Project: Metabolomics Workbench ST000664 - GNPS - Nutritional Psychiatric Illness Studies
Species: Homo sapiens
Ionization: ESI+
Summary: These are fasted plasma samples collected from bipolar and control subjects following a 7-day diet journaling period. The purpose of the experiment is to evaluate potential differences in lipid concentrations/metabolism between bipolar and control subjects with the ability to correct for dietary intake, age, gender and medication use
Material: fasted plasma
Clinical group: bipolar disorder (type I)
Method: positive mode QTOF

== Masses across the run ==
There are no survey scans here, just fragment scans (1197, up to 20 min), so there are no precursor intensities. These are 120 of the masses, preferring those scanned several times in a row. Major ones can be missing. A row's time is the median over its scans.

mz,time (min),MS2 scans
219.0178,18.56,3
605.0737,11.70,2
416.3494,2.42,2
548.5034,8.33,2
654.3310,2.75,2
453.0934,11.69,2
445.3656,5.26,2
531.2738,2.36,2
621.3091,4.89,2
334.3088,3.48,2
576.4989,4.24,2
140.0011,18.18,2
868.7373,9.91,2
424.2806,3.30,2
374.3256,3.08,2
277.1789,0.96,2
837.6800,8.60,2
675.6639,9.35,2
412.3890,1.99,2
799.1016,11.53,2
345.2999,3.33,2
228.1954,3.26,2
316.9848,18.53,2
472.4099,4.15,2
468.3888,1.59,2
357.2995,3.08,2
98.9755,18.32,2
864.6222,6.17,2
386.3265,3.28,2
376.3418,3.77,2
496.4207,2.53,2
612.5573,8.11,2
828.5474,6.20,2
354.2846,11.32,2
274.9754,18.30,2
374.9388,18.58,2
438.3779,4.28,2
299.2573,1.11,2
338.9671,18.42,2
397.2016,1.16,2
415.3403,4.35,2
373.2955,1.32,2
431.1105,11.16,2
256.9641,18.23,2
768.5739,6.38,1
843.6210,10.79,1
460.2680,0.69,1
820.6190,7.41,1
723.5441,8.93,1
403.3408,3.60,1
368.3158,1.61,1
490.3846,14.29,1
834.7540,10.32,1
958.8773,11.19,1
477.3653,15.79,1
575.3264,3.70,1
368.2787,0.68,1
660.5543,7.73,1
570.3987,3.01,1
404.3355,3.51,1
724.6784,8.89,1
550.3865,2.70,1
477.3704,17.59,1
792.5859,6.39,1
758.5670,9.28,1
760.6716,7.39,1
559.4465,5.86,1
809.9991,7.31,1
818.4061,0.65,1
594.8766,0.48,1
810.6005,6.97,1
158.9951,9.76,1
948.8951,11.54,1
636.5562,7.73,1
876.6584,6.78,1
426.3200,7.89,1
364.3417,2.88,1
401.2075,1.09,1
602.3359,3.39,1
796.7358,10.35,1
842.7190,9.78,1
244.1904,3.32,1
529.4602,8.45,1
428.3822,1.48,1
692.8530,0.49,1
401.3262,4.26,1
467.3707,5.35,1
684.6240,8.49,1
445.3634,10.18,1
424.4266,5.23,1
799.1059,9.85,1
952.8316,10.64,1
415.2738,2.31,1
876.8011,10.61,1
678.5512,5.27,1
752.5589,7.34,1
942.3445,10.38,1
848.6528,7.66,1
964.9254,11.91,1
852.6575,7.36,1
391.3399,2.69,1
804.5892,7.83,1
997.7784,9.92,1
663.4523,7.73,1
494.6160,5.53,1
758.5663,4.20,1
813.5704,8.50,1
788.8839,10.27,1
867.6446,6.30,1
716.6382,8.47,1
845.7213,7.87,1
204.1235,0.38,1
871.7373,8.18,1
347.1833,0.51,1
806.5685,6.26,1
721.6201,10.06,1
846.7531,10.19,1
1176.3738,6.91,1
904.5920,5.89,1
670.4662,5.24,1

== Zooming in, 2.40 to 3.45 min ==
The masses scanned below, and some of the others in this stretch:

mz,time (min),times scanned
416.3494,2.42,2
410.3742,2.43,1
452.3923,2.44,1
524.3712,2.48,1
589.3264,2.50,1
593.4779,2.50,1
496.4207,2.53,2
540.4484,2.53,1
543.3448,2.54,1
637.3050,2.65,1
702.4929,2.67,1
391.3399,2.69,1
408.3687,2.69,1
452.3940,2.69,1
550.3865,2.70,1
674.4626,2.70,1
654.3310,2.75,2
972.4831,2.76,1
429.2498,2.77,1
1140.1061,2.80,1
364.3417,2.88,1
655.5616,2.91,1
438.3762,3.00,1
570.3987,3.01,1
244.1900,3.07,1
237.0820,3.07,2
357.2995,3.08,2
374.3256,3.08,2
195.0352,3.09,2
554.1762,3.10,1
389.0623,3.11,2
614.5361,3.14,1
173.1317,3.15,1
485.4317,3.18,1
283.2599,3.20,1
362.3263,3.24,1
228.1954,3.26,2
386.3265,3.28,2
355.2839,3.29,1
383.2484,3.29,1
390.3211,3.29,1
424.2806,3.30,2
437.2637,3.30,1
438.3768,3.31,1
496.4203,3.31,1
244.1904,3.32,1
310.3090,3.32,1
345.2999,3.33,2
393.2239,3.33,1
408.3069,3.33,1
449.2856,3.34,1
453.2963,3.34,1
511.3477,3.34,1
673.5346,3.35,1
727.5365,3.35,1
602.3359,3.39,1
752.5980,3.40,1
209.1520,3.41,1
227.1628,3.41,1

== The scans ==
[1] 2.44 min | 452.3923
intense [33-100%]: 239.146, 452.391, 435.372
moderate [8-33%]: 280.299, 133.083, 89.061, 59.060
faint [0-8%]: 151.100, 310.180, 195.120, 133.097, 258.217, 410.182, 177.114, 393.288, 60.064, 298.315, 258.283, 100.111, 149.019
Composition C24H54NO6+; not identified further. A better scan would help confirm this.

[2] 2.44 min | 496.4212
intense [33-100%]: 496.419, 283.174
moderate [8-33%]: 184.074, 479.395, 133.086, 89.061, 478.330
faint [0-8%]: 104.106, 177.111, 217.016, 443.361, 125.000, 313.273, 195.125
Neutral losses: NH3 to 479.395. Small ions: 104.106 C5H14NO+. No confident formula. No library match.

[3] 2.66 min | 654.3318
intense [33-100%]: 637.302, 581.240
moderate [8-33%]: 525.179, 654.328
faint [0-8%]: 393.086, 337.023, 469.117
Tentatively CC(C)(C)c1ccc(OP2(=O)OCC3(CO2)COP(=O)(Oc2ccc(C(C)(C)C)cc2C(C)(C)C)OC3)c(C(C)(C)C)c1 (C33H50O8P2, [M+NH4]+). (p = 0.63).
Chance of each structure for C33H50O8P2 [M+NH4]+: CC(C)(C)c1ccc(OP2(=O)OCC3(CO2)COP(=O)(Oc2ccc(C(C)(C)C)cc2C(C)(C)C)OC3)c(C(C)(C)C)c1, p=0.63; something else, p=0.37
Fragment ions: m/z 337.023 C11H15O8P2+; m/z 393.086 C15H23O8P2+; m/z 525.179 C25H35O8P2+; m/z 581.240 C29H43O8P2+ (loss of C4H11N); m/z 637.302 C33H51O8P2+ (loss of NH3); m/z 654.328 precursor

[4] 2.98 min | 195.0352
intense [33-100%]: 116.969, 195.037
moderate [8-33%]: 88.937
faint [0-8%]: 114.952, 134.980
Likely inorganic or metal-containing ion. (p = 0.80)

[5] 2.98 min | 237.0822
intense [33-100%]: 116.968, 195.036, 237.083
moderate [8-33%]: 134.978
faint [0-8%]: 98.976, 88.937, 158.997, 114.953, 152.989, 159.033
Likely inorganic or metal-containing ion. (p = 0.93)

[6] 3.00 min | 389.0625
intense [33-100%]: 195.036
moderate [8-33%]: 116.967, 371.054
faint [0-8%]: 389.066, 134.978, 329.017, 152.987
Possibly a dimer of the ion at 195.036. Neutral losses: H2O to 371.054. Candidate ion formulas, none certain: C18H17ClF2KN2O+ 0.69. If right, neutral C18H17ClF2N2O, [M+K]+. Assuming C18H17ClF2KN2O+: peaks explained: 371.054 C18H15ClF2KN2+, 134.978 C3H6ClFK+. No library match.

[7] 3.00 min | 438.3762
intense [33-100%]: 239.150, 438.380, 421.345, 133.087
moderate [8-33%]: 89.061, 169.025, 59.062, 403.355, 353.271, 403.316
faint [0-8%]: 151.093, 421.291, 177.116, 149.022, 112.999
Ion C23H52NO6+, likely [M+NH4]+ of C23H48O6; structure open. A better scan would help confirm this. (p = 0.91).
Chance of each structure for C23H48O6 [M+NH4]+: 2-[2-[2-[2-(2-tridecoxyethoxy)ethoxy]ethoxy]ethoxy]ethanol, CCCCCCCCCCCCCOCCOCCOCCOCCOCCO, p=0.34; something else, p=0.66
Fragment ions: m/z 239.150 C10H23O6+; m/z 438.380 precursor

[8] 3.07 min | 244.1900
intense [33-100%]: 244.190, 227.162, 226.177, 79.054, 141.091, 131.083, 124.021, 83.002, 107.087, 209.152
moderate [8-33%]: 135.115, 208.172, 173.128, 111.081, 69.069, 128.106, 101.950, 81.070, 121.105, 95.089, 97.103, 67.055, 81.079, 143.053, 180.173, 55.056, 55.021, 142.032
Composition C13H26NO3+; not identified further. A better scan would help confirm this.

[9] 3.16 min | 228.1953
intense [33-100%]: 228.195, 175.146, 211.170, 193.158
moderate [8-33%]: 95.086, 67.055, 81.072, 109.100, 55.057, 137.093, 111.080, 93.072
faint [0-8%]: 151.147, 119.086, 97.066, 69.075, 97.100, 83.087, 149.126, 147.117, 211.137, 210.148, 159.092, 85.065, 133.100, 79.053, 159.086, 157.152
Composition C13H26NO2+; not identified further. A better scan would help confirm this.

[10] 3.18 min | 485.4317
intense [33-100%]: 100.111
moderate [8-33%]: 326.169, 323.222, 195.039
Small ions: 100.111 C6H14N+. Candidate ion formulas, none certain: C28H57N2O4+ 0.49. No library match.

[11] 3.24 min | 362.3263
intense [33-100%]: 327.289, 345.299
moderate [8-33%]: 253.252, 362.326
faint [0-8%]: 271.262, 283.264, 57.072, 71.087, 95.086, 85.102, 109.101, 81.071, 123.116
Likely the lipid MG 17:0 (C20H40O4, [M+NH4]+). (p = 0.83).
Fragment ions: m/z 95.086 C7H11+; m/z 253.252 C17H33O+; m/z 271.262 C17H35O2+ (loss of C3H9NO2); m/z 283.264 C18H35O2+; m/z 327.289 C20H39O3+ (loss of H2O + NH3); m/z 345.299 C20H41O4+ (loss of NH3); m/z 362.326 precursor

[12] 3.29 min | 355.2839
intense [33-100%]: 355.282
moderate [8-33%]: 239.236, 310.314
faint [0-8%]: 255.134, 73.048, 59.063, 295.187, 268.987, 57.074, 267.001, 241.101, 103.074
Tentative composition C21H39O4+.

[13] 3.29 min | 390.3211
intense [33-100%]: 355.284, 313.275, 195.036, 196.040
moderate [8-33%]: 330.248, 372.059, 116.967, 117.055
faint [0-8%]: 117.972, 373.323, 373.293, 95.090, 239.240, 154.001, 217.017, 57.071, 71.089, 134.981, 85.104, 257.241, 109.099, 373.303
Ion C21H44NO5+, likely [M+NH4]+ of C21H40O5; structure open. (p = 0.99). Class: Glycerolipids.
Fragment ions: m/z 117.055 C5H9O3+; m/z 313.275 C19H37O3+ (loss of C2H7NO2); m/z 355.284 C21H39O4+ (loss of H2O + NH3); m/z 373.293 C21H41O5+ (loss of NH3)

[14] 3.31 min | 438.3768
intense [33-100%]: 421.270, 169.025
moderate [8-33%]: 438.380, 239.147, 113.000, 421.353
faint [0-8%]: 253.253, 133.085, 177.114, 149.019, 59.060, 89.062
Tentative composition C23H52NO6+. Some main peaks are unassigned, so the spectrum may be mixed.

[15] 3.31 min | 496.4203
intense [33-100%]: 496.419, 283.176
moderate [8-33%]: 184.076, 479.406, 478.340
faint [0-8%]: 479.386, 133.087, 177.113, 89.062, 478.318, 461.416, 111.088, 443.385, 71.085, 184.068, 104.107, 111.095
Tentatively 3,6,9,12,15,18-Hexaoxadotriacontan-1-ol, CCCCCCCCCCCCCCOCCOCCOCCOCCOCCOCCO or a related isomer (C26H54O7, [M+NH4]+). (p = 0.52).
Fragment ions: m/z 71.085 C5H11+; m/z 283.176 C12H27O7+; m/z 496.419 precursor

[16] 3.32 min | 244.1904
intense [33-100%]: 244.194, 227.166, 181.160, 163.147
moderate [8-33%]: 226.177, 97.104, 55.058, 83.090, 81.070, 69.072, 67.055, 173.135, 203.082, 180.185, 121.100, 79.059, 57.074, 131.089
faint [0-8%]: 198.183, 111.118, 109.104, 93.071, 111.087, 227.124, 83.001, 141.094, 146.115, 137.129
Small ions: 111.118 C8H15+, 81.070 C6H9+, 67.055 C5H7+. No confident formula. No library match.

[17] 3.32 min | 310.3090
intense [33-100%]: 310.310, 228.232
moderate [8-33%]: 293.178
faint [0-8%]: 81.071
Ion C20H40NO+, likely [M+H]+ of C20H39NO; structure open. (p = 0.99).
Chance of each structure for C20H39NO [M+H]+: N-cyclohexyltetradecanamide, CCCCCCCCCCCCCC(=O)NC1CCCCC1, p=0.41; something else, p=0.59
Fragment ions: m/z 228.232 C14H30NO+ (loss of C6H10); m/z 310.310 precursor

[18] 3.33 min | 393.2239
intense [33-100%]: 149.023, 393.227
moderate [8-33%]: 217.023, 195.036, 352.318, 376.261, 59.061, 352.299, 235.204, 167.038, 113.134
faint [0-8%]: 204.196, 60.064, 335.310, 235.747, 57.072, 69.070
Tentative composition C22H33O6+. A better scan would help confirm this.

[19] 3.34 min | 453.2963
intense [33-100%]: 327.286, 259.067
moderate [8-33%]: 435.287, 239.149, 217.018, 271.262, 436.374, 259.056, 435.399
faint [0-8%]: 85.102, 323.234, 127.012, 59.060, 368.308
Tentative composition C22H46O7P+. A better scan would help confirm this.

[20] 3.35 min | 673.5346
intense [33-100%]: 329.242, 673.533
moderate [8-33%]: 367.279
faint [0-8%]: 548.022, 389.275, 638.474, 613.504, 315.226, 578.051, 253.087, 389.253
Candidate ion formulas, none certain: C37H73N2O8+ 0.08. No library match.

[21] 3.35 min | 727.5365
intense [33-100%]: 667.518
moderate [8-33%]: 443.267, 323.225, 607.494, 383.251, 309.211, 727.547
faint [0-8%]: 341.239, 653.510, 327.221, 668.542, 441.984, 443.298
Neutral losses: C2H4O2 to 667.518. Candidate ion formulas, none certain: C40H76N2O7P+ 0.21. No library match.

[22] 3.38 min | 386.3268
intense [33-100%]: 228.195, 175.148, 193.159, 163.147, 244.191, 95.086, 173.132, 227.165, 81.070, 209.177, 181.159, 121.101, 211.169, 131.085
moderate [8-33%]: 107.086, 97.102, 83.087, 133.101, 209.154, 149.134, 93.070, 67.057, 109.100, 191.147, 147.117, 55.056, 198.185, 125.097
Candidate ion formulas, none certain: C22H44NO4+ 0.71. Assuming C22H44NO4+: fragment formulas: 244.191 C13H26NO3+, 228.195 C13H26NO2+, 227.165 C13H23O3+, 211.169 C13H23O2+, 209.154 C13H21O2+, 198.185 C12H24NO+, 193.159 C13H21O+, 181.159 C12H21O+, 175.148 C13H19+, 173.132 C13H17+, 147.117 C11H15+, 133.101 C10H13+, 131.085 C10H11+, 125.097 C8H13O+, 121.101 C9H13+, 107.086 C8H11+, 95.086 C7H11+, 93.070 C7H9+, 83.087 C6H11+, 81.070 C6H9+. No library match.

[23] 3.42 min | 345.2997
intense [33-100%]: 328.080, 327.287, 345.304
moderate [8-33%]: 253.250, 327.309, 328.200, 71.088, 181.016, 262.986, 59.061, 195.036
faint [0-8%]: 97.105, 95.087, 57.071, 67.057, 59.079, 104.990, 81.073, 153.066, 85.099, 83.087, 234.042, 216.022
Small ions: 59.061 C2H7N2+, 57.071 C4H9+. No confident formula. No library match.

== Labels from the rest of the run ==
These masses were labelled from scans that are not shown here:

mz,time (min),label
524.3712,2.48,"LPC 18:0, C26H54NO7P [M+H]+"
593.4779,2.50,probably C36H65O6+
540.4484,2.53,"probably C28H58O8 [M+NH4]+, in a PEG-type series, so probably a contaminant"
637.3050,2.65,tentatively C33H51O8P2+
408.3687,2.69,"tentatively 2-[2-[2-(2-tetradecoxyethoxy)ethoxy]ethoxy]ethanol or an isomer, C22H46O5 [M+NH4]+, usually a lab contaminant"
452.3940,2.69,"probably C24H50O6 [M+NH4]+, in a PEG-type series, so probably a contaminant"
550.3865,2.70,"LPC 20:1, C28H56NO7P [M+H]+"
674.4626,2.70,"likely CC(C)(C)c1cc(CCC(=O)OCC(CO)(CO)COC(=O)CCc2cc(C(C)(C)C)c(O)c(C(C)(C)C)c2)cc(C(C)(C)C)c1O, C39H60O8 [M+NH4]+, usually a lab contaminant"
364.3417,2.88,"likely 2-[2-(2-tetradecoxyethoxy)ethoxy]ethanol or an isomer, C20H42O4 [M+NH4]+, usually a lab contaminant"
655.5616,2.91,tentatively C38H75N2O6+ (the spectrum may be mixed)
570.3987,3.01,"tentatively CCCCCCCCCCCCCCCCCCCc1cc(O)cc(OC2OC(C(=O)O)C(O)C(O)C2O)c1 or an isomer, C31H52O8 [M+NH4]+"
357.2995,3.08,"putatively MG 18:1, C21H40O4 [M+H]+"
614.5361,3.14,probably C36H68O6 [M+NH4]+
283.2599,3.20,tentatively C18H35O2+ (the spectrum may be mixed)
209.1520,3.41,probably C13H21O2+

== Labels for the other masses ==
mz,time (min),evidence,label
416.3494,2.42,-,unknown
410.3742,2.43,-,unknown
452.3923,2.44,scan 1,"probably C24H54NO6+, in a PEG-type series, so probably a contaminant"
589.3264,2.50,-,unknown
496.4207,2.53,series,"likely a PEG-type polymer or detergent, in a series with steps of C2H4O"
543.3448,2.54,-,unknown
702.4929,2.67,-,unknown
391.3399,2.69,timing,"probably [M+H]+ of the molecule that gives 408.3687 (C22H46O5), usually a lab contaminant"
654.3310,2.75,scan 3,"tentatively CC(C)(C)c1ccc(OP2(=O)OCC3(CO2)COP(=O)(Oc2ccc(C(C)(C)C)cc2C(C)(C)C)OC3)c(C(C)(C)C)c1, C33H50O8P2 [M+NH4]+, usually a lab contaminant"
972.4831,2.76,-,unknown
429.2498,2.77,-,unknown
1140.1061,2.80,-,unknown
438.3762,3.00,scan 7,probably C23H48O6 [M+NH4]+
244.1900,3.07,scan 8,probably C13H26NO3+
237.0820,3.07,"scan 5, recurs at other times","probably an inorganic or metal-containing ion (perhaps background, or a peak's tail)"
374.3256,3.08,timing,probably [M+NH4]+ of the molecule that gives 357.2995 (putatively MG 18:1)
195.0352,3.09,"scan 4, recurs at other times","probably an inorganic or metal-containing ion (perhaps background, or a peak's tail)"
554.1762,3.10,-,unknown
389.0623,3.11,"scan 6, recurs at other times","unknown (perhaps background, or a peak's tail)"
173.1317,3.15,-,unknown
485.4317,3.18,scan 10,unknown
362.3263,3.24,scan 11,"likely MG 17:0, C20H40O4 [M+NH4]+"
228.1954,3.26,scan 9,probably C13H26NO2+
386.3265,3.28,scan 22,unknown
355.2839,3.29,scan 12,tentatively C21H39O4+
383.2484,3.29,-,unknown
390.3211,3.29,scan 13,probably C21H40O5 [M+NH4]+
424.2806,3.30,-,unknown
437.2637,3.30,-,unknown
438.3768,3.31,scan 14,tentatively C23H52NO6+ (the spectrum may be mixed)
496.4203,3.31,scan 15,"tentatively 3,6,9,12,15,18-Hexaoxadotriacontan-1-ol or an isomer, C26H54O7 [M+NH4]+, usually a lab contaminant"
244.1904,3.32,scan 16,unknown
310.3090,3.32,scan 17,probably C20H39NO [M+H]+
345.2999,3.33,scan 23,unknown
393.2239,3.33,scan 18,tentatively C22H33O6+
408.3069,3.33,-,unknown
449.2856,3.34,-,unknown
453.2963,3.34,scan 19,tentatively C22H46O7P+
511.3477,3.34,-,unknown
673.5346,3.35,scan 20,unknown
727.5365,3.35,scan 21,unknown
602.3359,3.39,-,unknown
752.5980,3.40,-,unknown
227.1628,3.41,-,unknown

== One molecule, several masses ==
- At 2.69 min, 2 masses probably come from one molecule, tentatively 2-[2-[2-(2-tetradecoxyethoxy)ethoxy]ethoxy]ethanol or an isomer (C22H46O5), usually a lab contaminant: 408.3687 [M+NH4]+ and 391.3399 [M+H]+.
- At 3.08 min, 2 masses probably come from one molecule, putatively MG 18:1 (C21H40O4): 357.2995 [M+H]+ and 374.3256 [M+NH4]+.